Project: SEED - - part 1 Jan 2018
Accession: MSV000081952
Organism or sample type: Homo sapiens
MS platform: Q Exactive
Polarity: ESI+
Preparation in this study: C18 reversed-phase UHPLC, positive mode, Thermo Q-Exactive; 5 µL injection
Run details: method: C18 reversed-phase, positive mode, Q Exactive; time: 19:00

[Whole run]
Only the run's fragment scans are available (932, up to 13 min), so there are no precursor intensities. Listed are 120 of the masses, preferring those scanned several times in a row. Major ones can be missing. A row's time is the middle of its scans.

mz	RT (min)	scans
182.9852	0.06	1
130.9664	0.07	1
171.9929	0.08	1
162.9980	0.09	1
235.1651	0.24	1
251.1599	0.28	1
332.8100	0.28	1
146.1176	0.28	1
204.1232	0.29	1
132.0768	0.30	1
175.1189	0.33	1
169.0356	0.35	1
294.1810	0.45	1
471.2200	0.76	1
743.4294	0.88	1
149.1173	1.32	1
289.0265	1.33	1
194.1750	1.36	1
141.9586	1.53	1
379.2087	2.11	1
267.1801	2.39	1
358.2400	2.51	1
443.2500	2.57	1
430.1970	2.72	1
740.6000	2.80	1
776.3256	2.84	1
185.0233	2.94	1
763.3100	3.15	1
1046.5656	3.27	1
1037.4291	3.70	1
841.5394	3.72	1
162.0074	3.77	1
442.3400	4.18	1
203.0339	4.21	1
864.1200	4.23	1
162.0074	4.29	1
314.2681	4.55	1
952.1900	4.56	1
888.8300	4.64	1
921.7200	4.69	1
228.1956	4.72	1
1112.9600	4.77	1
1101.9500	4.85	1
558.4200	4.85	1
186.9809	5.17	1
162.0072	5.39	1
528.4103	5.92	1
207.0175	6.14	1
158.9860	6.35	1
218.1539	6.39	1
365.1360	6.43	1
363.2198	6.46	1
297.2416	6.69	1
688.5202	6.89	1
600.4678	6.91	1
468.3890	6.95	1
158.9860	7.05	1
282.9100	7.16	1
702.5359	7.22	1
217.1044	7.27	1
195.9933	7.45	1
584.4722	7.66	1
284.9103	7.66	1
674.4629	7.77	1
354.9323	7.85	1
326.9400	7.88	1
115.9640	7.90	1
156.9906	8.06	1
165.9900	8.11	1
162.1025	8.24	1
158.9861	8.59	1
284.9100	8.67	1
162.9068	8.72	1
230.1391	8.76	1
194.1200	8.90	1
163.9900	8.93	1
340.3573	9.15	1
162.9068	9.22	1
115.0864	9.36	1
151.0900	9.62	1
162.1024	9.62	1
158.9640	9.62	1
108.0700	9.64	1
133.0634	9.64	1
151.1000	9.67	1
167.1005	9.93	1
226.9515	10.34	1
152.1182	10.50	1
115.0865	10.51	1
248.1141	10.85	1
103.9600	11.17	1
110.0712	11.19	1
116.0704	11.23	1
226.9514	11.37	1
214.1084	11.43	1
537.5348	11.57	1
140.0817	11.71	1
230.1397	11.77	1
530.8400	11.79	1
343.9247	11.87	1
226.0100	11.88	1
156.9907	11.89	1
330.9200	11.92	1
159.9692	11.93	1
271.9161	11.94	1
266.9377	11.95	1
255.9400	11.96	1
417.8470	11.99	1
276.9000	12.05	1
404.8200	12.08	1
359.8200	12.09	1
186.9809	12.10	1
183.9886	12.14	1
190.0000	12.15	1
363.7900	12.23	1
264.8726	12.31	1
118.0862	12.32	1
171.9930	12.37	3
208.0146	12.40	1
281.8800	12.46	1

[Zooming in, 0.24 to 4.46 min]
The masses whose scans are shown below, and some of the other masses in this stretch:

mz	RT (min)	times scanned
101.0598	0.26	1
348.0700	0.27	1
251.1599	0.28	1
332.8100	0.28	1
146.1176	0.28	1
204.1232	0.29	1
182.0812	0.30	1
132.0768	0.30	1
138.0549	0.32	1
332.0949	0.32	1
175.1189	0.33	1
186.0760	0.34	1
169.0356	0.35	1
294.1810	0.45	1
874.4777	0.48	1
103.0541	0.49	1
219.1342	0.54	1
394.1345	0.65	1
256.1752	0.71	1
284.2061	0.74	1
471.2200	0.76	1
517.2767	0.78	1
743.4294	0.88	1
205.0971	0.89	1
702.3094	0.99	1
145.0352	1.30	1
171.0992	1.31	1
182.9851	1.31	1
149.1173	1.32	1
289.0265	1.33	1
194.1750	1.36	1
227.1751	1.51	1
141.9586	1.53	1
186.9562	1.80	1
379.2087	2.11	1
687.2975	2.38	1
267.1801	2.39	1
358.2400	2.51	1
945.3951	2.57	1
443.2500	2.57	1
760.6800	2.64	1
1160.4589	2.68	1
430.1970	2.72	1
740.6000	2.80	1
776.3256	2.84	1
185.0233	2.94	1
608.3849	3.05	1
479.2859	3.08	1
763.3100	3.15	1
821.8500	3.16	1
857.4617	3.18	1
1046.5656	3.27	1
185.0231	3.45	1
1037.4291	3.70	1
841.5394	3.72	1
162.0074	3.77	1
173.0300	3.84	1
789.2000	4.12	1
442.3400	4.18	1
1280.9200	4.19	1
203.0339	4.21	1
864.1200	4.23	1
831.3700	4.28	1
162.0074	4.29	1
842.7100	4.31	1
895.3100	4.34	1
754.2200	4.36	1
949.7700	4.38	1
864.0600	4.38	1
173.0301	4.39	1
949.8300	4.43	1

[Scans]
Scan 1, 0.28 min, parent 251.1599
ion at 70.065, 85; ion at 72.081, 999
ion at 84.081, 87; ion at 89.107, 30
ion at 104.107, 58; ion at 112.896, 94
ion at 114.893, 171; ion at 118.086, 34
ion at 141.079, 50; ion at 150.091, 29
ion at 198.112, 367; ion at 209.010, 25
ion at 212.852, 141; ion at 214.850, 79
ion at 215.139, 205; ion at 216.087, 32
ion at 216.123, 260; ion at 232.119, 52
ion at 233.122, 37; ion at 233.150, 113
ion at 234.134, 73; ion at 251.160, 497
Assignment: Ion C10H23N2O5+, likely [M+H]+ of C10H22N2O5; structure open. (p = 0.96).
Candidates for C10H22N2O5 [M+H]+, with the chance of each: 0.05 NCCCCNCC(=O)C(O)C(O)C(O)CO (in silico); 0.04 NCCCCNC1C(O)OC(CO)C(O)C1O (in silico); 0.04 NCCCCNCC1(O)OC(CO)C(O)C1O (in silico); 0.03 NCCCCNC(C=O)C(O)C(O)C(O)CO (in silico); 0.84 not listed
Assigned peaks: 70.065 C4H8N+ loss of C6H15NO5; 72.081 C4H10N+ loss of C6H13NO5; 84.081 C5H10N+ loss of C5H13NO5; 104.107 C5H14NO+ loss of C5H9NO4; 198.112 C10H16NO3+ loss of 2 H2O + NH3; 215.139 C10H19N2O3+ loss of 2 H2O; 216.123 C10H18NO4+ loss of H2O + NH3; 233.150 C10H21N2O4+ loss of H2O; 234.134 C10H20NO5+ loss of NH3; 251.160 C10H23N2O5+ (precursor)

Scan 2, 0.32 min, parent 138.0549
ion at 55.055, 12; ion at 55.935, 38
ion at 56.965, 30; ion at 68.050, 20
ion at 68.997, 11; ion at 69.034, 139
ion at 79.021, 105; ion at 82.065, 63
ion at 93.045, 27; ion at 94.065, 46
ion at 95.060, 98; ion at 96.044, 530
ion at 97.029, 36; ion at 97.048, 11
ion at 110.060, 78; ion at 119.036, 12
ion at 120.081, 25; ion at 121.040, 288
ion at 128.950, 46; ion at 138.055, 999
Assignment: Ion formula C7H8NO2+; adduct and structure open. This ion alone may not settle the call. (p = 0.95).
Assigned peaks: 69.034 C4H5O+ loss of C3H3NO; 82.065 C5H8N+ loss of C2O2; 94.065 C6H8N+ loss of CO2; 96.044 C5H6NO+ loss of C2H2O; 97.029 C5H5O2+ loss of C2H3N; 110.060 C6H8NO+ loss of CO; 138.055 C7H8NO2+ (precursor)

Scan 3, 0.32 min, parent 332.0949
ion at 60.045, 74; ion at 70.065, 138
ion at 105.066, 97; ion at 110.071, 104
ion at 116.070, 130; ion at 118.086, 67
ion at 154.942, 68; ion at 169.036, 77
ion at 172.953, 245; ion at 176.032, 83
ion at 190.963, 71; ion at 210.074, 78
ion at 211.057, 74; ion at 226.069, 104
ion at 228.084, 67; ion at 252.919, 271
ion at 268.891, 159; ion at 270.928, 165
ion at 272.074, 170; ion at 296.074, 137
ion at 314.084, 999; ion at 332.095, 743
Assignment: Ion C11H19NNaO9+, likely [M+Na]+ of C11H19NO9; structure open. (p = 0.97).
Candidates for C11H19NO9 [M+Na]+, with the chance of each: 0.25 N-acetylneuraminate, CC(=O)NC1C(O)CC(O)(C(=O)O)OC1C(O)C(O)CO; 0.07 CC(=O)N(O)C1C(O)CC(O)(C(=O)O)OC1CC(O)CO; 0.05 CC(=O)NC(O)(CC(=O)C(=O)O)CC(O)C(O)C(O)CO; 0.05 CC(=O)NC1C(O)CC(O)(C(=O)O)OC(C(O)CO)C1O; 0.58 not listed
Assigned peaks: 60.045 C2H6NO+; 70.065 C4H8N+; 116.070 C5H10NO2+; 118.086 C5H12NO2+; 210.074 C8H13NNaO4+ loss of C3H6O5; 211.057 C8H12NaO5+ loss of C3H7NO4; 226.069 C8H13NNaO5+ loss of C3H6O4; 228.084 C8H15NNaO5+ loss of C3H4O4; 272.074 C9H15NNaO7+ loss of C2H4O2; 314.084 C11H17NNaO8+ loss of H2O; 332.095 C11H19NNaO9+ (precursor)

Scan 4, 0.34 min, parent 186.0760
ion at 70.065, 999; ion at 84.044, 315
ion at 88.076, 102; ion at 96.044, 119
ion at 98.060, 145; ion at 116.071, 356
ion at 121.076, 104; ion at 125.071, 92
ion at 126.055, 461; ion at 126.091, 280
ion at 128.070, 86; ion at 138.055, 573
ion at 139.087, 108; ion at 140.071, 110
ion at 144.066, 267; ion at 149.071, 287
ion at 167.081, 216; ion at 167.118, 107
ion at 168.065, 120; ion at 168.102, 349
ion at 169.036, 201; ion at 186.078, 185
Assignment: Ion formula C8H12NO4+; adduct and structure open. (p = 1.00).
Candidates, with the chance of each: 0.17 N-acetylglucosamine, CC(=O)NC1C(O)OC(CO)C(O)C1O as [M+H-2H2O]+; 0.05 N-Acetyl-D-Mannosamine, CC(=O)NC(C=O)C(O)C(O)C(O)CO as [M+H-2H2O]+; 0.03 CC(=O)NC1C2OCC(O2)C(O)C1O as [M+H-H2O]+; 0.75 not listed
Assigned peaks: 70.065 C4H8N+ loss of C4H4O4; 84.044 C4H6NO+ loss of C4H6O3; 88.076 C4H10NO+ loss of C4H2O3; 96.044 C5H6NO+ loss of C3H6O3; 98.060 C5H8NO+ loss of C3H4O3; 116.071 C5H10NO2+ loss of C3H2O2; 126.055 C6H8NO2+ loss of C2H4O2; 128.070 C6H10NO2+ loss of C2H2O2; 138.055 C7H8NO2+ loss of CH4O2; 140.071 C7H10NO2+ loss of CH2O2; 144.066 C6H10NO3+ loss of C2H2O; 168.065 C8H10NO3+ loss of H2O; 186.078 C8H12NO4+ (precursor)

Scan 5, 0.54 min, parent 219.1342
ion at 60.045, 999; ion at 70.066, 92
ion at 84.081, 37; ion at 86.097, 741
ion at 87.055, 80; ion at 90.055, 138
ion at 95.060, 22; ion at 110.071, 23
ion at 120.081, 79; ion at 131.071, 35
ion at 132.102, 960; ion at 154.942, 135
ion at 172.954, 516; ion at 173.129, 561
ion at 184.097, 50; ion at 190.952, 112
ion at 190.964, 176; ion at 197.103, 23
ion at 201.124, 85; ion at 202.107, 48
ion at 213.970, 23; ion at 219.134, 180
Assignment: Tentative: Serylleucine (C9H18N2O4, [M+H]+), C(N)(CO)C(=O)NC(CC(C)C)C(=O)O, or a close isomer.
Assigned peaks: 60.045 C2H6NO+ loss of C7H13NO3; 70.066 C4H8N+ loss of C5H11NO4; 86.097 C5H12N+ loss of C4H7NO4; 87.055 C3H7N2O+ loss of C6H12O3; 90.055 C3H8NO2+ loss of C6H11NO2; 132.102 C6H14NO2+ loss of C3H5NO2; 173.129 C8H17N2O2+ loss of CH2O2; 184.097 C9H14NO3+ loss of H2O + NH3; 201.124 C9H17N2O3+ loss of H2O; 202.107 C9H16NO4+ loss of NH3; 219.134 C9H19N2O4+ (precursor)

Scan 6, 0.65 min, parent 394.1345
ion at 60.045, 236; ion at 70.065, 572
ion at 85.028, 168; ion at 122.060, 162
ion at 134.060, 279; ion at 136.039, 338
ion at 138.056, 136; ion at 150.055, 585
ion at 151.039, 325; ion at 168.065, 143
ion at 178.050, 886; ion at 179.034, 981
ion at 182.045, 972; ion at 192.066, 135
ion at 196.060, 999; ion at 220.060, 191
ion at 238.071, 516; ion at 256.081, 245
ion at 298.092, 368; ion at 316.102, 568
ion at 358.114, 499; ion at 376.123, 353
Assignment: Ion formula C15H24NO11+; adduct and structure open. (p = 1.00).
Assigned peaks: 60.045 C2H6NO+; 70.065 C4H8N+; 85.028 C4H5O2+; 122.060 C7H8NO+; 134.060 C8H8NO+; 136.039 C7H6NO2+; 138.056 C7H8NO2+; 150.055 C8H8NO2+; 151.039 C8H7O3+; 168.065 C8H10NO3+; 178.050 C9H8NO3+; 179.034 C9H7O4+; 182.045 C8H8NO4+; 192.066 C10H10NO3+; 196.060 C9H10NO4+ loss of C6H14O7; 256.081 C11H14NO6+ loss of C4H10O5; 298.092 C13H16NO7+; 316.102 C13H18NO8+ loss of C2H6O3; 358.114 C15H20NO9+ loss of 2 H2O; 376.123 C15H22NO10+ loss of H2O

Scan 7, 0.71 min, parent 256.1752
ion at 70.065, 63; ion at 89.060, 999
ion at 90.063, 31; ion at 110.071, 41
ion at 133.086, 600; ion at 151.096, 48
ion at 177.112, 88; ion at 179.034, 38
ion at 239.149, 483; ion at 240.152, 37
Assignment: Ion formula C10H26NO6+; adduct and structure open. (p = 1.00). Likely class: Organooxygen compounds.
Assigned peaks: 89.060 C4H9O2+; 133.086 C6H13O3+; 151.096 C6H15O4+ loss of C4H11NO2; 177.112 C8H17O4+; 239.149 C10H23O6+ loss of NH3

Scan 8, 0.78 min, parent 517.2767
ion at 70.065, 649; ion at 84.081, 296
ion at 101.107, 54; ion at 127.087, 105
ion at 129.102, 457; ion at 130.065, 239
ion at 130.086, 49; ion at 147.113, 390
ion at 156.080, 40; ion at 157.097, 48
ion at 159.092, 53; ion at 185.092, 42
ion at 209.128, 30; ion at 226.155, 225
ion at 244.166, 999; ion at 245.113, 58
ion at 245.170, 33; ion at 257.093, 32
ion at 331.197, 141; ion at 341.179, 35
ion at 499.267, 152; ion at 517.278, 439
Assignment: Ion C25H37N6O6+, likely [M+H]+ of C25H36N6O6; structure open. (p = 0.97). Likely class: Polypeptides.
Candidates for C25H36N6O6 [M+H]+, with the chance of each: 0.20 NCCCCC(NC(=O)C1CCCN1C(=O)C(CO)NC(=O)C(N)Cc1c[nH]c2ccccc12)C(=O)O (in silico); 0.80 not listed
Assigned peaks: 70.065 C4H8N+; 84.081 C5H10N+; 101.107 C5H13N2+; 127.087 C6H11N2O+; 129.102 C6H13N2O+; 130.065 C9H8N+; 130.086 C6H12NO2+; 147.113 C6H15N2O2+; 157.097 C7H13N2O2+; 159.092 C10H11N2+; 185.092 C8H13N2O3+; 226.155 C11H20N3O2+; 244.166 C11H22N3O3+; 245.113 C10H17N2O5+; 331.197 C14H27N4O5+ loss of C11H10N2O; 499.267 C25H35N6O5+ loss of H2O; 517.278 C25H37N6O6+ (precursor)

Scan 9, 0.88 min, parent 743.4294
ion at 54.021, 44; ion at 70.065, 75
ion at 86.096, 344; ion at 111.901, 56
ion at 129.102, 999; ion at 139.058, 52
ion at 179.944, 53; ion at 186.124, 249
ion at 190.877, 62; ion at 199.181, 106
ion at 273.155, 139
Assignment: Ion formula C33H59N8O11+; adduct and structure open. (p = 0.97).
Assigned peaks: 70.065 C4H8N+; 86.096 C5H12N+; 129.102 C6H13N2O+; 186.124 C8H16N3O2+; 199.181 C11H23N2O+

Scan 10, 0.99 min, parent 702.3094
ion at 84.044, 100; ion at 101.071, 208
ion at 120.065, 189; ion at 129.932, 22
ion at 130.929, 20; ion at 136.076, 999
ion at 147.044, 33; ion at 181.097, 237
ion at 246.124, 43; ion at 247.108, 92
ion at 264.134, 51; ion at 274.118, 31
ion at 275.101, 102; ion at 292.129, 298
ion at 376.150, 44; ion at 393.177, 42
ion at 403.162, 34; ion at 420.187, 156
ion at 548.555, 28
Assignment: Ion C32H44N7O11+, likely [M+H]+ of C32H43N7O11; structure open. (p = 0.98). Likely class: Polypeptides.
Candidates for C32H43N7O11 [M+H]+, with the chance of each: 0.22 CC(O)C(NC(=O)C(Cc1ccc(O)cc1)NC(=O)C(CCC(N)=O)NC(=O)C(CCC(N)=O)NC(=O)C(N)Cc1ccc(O)cc1)C(=O)O (in silico); 0.78 not listed
Assigned peaks: 84.044 C4H6NO+; 101.071 C4H9N2O+; 120.065 C4H10NO3+; 136.076 C8H10NO+; 181.097 C9H13N2O2+; 246.124 C13H16N3O2+; 247.108 C13H15N2O3+; 264.134 C13H18N3O3+; 275.101 C12H13N5O3+•; 292.129 C14H18N3O4+; 376.150 C18H22N3O6+

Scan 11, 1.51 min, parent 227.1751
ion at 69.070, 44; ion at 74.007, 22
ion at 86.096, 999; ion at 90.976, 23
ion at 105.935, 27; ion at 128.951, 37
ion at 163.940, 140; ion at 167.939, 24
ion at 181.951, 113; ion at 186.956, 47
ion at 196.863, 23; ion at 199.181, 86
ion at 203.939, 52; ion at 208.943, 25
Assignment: Ion formula C12H23N2O2+; adduct and structure open. (p = 0.92). Likely class: Carboxylic acids and derivatives.
Candidates, with the chance of each: 0.18 Leucylleucine, CC(C)CC(N)C(=O)NC(CC(C)C)C(=O)O as [M+H-H2O]+; 0.09 Cyclo(L-leucyl-leucyl), CC(C)CC1NC(=O)C(CC(C)C)NC1=O as [M+H]+; 0.73 not listed
Assigned peaks: 69.070 C5H9+ loss of C7H14N2O2; 86.096 C5H12N+ loss of C7H11NO2; 199.181 C11H23N2O+ loss of CO

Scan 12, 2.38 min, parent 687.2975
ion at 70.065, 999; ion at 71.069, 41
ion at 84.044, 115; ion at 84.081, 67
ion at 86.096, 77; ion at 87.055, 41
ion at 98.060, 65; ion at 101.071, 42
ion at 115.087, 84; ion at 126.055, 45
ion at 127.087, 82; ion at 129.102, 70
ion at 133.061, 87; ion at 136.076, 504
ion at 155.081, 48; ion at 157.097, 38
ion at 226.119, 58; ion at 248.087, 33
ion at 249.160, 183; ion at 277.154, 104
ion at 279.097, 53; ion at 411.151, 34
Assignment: Ion C32H43N6O11+, likely [M+H]+ of C32H42N6O11; structure open. A better scan would help confirm this. (p = 0.87).
Assigned peaks: 70.065 C4H8N+; 84.044 C4H6NO+; 84.081 C5H10N+; 86.096 C5H12N+; 87.055 C3H7N2O+; 98.060 C5H8NO+; 101.071 C4H9N2O+; 115.087 C5H11N2O+; 126.055 C6H8NO2+; 127.087 C6H11N2O+; 129.102 C6H13N2O+; 133.061 C4H9N2O3+; 136.076 C8H10NO+; 155.081 C7H11N2O2+; 226.119 C10H16N3O3+; 249.160 C14H21N2O2+; 277.154 C15H21N2O3+; 279.097 C13H15N2O5+

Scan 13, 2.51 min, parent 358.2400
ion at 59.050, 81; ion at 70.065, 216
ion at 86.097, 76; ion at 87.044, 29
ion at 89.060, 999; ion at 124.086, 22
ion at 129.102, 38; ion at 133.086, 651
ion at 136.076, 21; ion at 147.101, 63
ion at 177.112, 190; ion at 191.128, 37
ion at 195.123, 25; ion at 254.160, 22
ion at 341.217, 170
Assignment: Low-mass fragments fit 147.101 C7H15O3+, 133.086 C6H13O3+, 89.060 C4H9O2+, 86.097 C5H12N+, 70.065 C4H8N+, 59.050 C3H7O+. No confident formula. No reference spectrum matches.

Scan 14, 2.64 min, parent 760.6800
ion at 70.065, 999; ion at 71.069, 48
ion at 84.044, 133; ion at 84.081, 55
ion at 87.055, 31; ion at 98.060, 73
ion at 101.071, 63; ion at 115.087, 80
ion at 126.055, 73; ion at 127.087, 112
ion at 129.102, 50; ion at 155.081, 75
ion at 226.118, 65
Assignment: Low-mass fragments fit 155.081 C7H11N2O2+, 129.102 C6H13N2O+, 127.087 C6H11N2O+, 126.055 C6H8NO2+, 115.087 C5H11N2O+, 101.071 C4H9N2O+, 98.060 C5H8NO+, 84.081 C5H10N+, 84.044 C4H6NO+, 70.065 C4H8N+. No confident formula. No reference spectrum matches.

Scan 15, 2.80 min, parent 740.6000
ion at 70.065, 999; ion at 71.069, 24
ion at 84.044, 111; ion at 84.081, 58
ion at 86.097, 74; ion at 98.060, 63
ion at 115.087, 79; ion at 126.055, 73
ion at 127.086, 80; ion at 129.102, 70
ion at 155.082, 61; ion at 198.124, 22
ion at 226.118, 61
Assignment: Low-mass fragments fit 155.082 C7H11N2O2+, 129.102 C6H13N2O+, 127.086 C6H11N2O+, 126.055 C6H8NO2+, 115.087 C5H11N2O+, 98.060 C5H8NO+, 86.097 C5H12N+, 84.081 C5H10N+, 84.044 C4H6NO+, 70.065 C4H8N+. No confident formula. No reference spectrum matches.

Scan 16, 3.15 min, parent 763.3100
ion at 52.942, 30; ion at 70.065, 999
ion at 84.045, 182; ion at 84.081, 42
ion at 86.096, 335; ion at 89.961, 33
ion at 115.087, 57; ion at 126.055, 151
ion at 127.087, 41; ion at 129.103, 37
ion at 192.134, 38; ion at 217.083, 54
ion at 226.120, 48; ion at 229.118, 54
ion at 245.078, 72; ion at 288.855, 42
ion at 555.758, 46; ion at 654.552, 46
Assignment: Low-mass fragments fit 126.055 C6H8NO2+, 115.087 C5H11N2O+, 86.096 C5H12N+, 84.045 C4H6NO+, 70.065 C4H8N+. No confident formula. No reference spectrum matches.

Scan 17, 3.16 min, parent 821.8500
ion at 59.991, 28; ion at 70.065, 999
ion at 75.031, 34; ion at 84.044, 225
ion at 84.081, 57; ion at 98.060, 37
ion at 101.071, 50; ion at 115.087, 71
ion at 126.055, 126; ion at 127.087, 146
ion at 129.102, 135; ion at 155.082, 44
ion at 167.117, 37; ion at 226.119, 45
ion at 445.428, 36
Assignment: Low-mass fragments fit 129.102 C6H13N2O+, 127.087 C6H11N2O+, 126.055 C6H8NO2+, 115.087 C5H11N2O+, 101.071 C4H9N2O+, 84.081 C5H10N+, 84.044 C4H6NO+, 70.065 C4H8N+. No confident formula. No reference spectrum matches.

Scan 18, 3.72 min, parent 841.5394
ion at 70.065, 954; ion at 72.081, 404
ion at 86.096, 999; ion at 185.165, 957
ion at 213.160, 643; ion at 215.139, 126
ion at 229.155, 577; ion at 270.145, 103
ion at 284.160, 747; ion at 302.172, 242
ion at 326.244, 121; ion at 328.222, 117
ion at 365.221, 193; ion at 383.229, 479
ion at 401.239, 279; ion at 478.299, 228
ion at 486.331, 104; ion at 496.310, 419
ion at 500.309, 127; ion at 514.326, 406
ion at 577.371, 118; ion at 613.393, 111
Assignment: Low-mass fragments fit 86.096 C5H12N+, 72.081 C4H10N+, 70.065 C4H8N+. No confident formula. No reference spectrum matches.

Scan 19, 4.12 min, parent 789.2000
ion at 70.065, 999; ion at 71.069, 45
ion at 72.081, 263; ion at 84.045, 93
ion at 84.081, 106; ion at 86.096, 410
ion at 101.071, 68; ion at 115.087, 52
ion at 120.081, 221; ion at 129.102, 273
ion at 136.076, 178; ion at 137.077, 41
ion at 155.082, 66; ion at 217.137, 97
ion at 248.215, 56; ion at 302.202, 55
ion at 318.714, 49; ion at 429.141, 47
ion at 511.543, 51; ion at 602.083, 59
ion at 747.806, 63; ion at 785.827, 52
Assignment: Low-mass fragments fit 155.082 C7H11N2O2+, 136.076 C8H10NO+, 129.102 C6H13N2O+, 120.081 C8H10N+, 115.087 C5H11N2O+, 101.071 C4H9N2O+, 86.096 C5H12N+, 84.081 C5H10N+, 84.045 C4H6NO+, 72.081 C4H10N+, 70.065 C4H8N+. No confident formula. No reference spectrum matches.

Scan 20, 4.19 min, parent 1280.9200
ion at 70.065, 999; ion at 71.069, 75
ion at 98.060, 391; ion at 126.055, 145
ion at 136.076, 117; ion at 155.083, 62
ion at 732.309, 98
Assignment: Low-mass fragments fit 136.076 C8H10NO+, 126.055 C6H8NO2+, 98.060 C5H8NO+, 70.065 C4H8N+. No confident formula. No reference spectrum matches.

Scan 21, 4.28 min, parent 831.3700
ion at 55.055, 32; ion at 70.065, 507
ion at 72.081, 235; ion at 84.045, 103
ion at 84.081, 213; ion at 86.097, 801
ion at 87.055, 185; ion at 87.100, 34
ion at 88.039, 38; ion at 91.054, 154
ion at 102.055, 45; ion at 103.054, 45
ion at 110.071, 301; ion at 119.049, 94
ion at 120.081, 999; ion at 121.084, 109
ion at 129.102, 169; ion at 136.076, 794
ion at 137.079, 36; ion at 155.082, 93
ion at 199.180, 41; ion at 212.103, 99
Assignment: Low-mass fragments fit 155.082 C7H11N2O2+, 136.076 C8H10NO+, 129.102 C6H13N2O+, 120.081 C8H10N+, 110.071 C5H8N3+, 91.054 C7H7+, 87.055 C3H7N2O+, 86.097 C5H12N+, 84.081 C5H10N+, 84.045 C4H6NO+, 72.081 C4H10N+, 70.065 C4H8N+. No confident formula. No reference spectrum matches.

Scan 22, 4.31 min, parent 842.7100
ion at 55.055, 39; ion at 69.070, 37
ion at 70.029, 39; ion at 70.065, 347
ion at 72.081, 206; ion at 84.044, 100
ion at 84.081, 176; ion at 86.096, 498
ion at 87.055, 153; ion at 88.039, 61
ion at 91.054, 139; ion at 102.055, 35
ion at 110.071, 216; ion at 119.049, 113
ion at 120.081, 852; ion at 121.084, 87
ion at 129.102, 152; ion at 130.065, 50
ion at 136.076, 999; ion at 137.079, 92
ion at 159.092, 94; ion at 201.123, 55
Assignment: Low-mass fragments fit 159.092 C10H11N2+, 136.076 C8H10NO+, 130.065 C9H8N+, 129.102 C6H13N2O+, 120.081 C8H10N+, 110.071 C5H8N3+, 91.054 C7H7+, 88.039 C3H6NO2+, 87.055 C3H7N2O+, 86.096 C5H12N+, 84.081 C5H10N+, 84.044 C4H6NO+, 72.081 C4H10N+, 70.065 C4H8N+. No confident formula. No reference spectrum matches.

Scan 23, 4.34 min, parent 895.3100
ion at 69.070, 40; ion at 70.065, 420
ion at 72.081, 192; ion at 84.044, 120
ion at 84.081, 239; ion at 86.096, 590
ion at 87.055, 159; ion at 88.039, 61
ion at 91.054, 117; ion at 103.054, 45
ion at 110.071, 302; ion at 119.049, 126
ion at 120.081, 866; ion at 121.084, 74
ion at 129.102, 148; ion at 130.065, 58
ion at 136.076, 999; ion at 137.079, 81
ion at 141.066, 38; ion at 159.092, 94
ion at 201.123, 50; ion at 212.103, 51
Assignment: Low-mass fragments fit 159.092 C10H11N2+, 136.076 C8H10NO+, 130.065 C9H8N+, 129.102 C6H13N2O+, 120.081 C8H10N+, 110.071 C5H8N3+, 91.054 C7H7+, 88.039 C3H6NO2+, 87.055 C3H7N2O+, 86.096 C5H12N+, 84.081 C5H10N+, 84.044 C4H6NO+, 72.081 C4H10N+, 70.065 C4H8N+. No confident formula. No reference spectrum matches.

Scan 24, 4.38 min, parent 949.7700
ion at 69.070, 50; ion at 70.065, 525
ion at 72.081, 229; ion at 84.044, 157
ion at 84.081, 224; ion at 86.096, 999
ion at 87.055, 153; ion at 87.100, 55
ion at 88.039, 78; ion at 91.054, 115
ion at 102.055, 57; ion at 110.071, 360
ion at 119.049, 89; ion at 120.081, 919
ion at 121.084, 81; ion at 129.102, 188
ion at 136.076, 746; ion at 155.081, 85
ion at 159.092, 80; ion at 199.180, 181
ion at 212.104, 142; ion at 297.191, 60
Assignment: Low-mass fragments fit 159.092 C10H11N2+, 155.081 C7H11N2O2+, 136.076 C8H10NO+, 129.102 C6H13N2O+, 120.081 C8H10N+, 110.071 C5H8N3+, 102.055 C4H8NO2+, 91.054 C7H7+, 88.039 C3H6NO2+, 87.055 C3H7N2O+, 86.096 C5H12N+, 84.081 C5H10N+, 84.044 C4H6NO+, 72.081 C4H10N+, 70.065 C4H8N+. No confident formula. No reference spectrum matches.

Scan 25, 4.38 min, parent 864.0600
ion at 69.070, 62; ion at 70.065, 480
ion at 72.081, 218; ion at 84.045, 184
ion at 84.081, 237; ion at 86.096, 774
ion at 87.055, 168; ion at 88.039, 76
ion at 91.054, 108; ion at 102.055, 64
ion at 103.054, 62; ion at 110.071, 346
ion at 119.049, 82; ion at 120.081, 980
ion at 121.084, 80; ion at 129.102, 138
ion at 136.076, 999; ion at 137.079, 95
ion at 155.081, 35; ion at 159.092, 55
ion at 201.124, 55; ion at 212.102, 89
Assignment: Low-mass fragments fit 159.092 C10H11N2+, 136.076 C8H10NO+, 129.102 C6H13N2O+, 120.081 C8H10N+, 110.071 C5H8N3+, 103.054 C8H7+, 102.055 C4H8NO2+, 91.054 C7H7+, 88.039 C3H6NO2+, 87.055 C3H7N2O+, 86.096 C5H12N+, 84.081 C5H10N+, 84.045 C4H6NO+, 72.081 C4H10N+, 70.065 C4H8N+, 69.070 C5H9+. No confident formula. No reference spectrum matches.

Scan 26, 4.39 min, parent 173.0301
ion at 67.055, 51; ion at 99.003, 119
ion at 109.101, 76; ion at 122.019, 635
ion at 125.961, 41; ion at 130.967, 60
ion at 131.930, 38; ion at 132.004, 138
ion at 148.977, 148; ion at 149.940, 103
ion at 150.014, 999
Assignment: No confident formula. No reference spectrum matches.

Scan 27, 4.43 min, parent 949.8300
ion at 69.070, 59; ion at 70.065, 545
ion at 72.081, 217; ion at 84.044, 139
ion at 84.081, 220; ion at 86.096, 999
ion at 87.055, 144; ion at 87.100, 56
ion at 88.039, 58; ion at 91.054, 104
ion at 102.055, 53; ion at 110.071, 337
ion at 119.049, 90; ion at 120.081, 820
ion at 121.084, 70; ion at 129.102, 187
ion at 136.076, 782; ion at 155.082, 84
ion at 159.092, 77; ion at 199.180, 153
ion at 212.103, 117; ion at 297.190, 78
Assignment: Low-mass fragments fit 159.092 C10H11N2+, 155.082 C7H11N2O2+, 136.076 C8H10NO+, 129.102 C6H13N2O+, 120.081 C8H10N+, 110.071 C5H8N3+, 102.055 C4H8NO2+, 91.054 C7H7+, 88.039 C3H6NO2+, 87.055 C3H7N2O+, 86.096 C5H12N+, 84.081 C5H10N+, 84.044 C4H6NO+, 72.081 C4H10N+, 70.065 C4H8N+, 69.070 C5H9+. No confident formula. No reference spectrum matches.

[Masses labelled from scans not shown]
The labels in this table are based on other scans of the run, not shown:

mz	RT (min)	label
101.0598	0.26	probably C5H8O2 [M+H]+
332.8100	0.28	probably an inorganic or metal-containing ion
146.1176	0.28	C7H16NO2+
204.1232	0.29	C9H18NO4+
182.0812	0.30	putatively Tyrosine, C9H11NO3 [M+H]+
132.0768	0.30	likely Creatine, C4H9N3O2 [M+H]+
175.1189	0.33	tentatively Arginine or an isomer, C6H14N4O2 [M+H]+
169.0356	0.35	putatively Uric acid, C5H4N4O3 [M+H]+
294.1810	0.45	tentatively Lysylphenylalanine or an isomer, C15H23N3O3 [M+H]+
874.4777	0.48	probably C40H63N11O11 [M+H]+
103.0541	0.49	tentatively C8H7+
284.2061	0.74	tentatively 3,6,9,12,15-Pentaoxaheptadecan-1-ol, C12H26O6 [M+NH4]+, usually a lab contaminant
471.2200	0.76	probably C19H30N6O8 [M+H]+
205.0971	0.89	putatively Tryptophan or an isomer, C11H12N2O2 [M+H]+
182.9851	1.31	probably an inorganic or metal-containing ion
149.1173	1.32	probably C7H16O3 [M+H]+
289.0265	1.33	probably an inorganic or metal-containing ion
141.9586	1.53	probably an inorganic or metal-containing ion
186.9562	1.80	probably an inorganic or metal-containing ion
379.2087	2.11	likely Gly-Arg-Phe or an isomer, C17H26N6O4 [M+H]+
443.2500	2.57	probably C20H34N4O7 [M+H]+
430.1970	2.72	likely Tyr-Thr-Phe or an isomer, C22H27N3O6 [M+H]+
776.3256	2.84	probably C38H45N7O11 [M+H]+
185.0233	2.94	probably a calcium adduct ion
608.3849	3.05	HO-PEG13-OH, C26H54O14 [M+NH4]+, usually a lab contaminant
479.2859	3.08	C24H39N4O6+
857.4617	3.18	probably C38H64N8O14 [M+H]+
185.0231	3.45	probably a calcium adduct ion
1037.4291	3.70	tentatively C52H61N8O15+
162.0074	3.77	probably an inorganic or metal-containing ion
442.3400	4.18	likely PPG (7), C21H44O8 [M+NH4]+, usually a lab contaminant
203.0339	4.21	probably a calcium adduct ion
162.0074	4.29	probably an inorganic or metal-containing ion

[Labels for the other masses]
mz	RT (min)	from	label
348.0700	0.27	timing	probably [M+K]+ of the molecule that gives 332.0949 (C11H19NO9)
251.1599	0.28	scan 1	probably C10H22N2O5 [M+H]+
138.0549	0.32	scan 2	probably C7H8NO2+
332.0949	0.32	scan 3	probably C11H19NO9 [M+Na]+
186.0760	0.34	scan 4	C8H12NO4+
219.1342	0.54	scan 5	tentatively Serylleucine or an isomer, C9H18N2O4 [M+H]+
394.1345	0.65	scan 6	C15H24NO11+
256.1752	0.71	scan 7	C10H26NO6+
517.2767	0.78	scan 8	probably C25H36N6O6 [M+H]+
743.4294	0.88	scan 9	C33H59N8O11+
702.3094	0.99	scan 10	probably C32H43N7O11 [M+H]+
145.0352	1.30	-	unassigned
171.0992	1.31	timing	probably [M+Na]+ of the molecule that gives 149.1173 (C7H16O3)
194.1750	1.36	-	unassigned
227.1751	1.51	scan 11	C12H23N2O2+
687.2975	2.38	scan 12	probably C32H42N6O11 [M+H]+
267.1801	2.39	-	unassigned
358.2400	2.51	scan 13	unassigned
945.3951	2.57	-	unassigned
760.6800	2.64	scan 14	unassigned
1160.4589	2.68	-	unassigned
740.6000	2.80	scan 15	unassigned
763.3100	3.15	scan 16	unassigned
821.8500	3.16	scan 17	unassigned
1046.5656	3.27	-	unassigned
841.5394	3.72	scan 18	unassigned
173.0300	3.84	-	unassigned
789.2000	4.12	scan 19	unassigned
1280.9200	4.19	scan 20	unassigned
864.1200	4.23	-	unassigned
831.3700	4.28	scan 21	unassigned
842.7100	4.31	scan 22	unassigned
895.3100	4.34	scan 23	unassigned
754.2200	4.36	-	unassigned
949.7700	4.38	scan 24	unassigned
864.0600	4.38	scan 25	unassigned
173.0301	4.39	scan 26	unassigned
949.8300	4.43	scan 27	unassigned

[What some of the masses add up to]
- At 0.32 min, 2 masses probably come from one molecule, C11H19NO9: 332.0949 [M+Na]+ and 348.0700 [M+K]+.
- At 1.32 min, 2 masses probably come from one molecule, C7H16O3: 149.1173 [M+H]+ and 171.0992 [M+Na]+.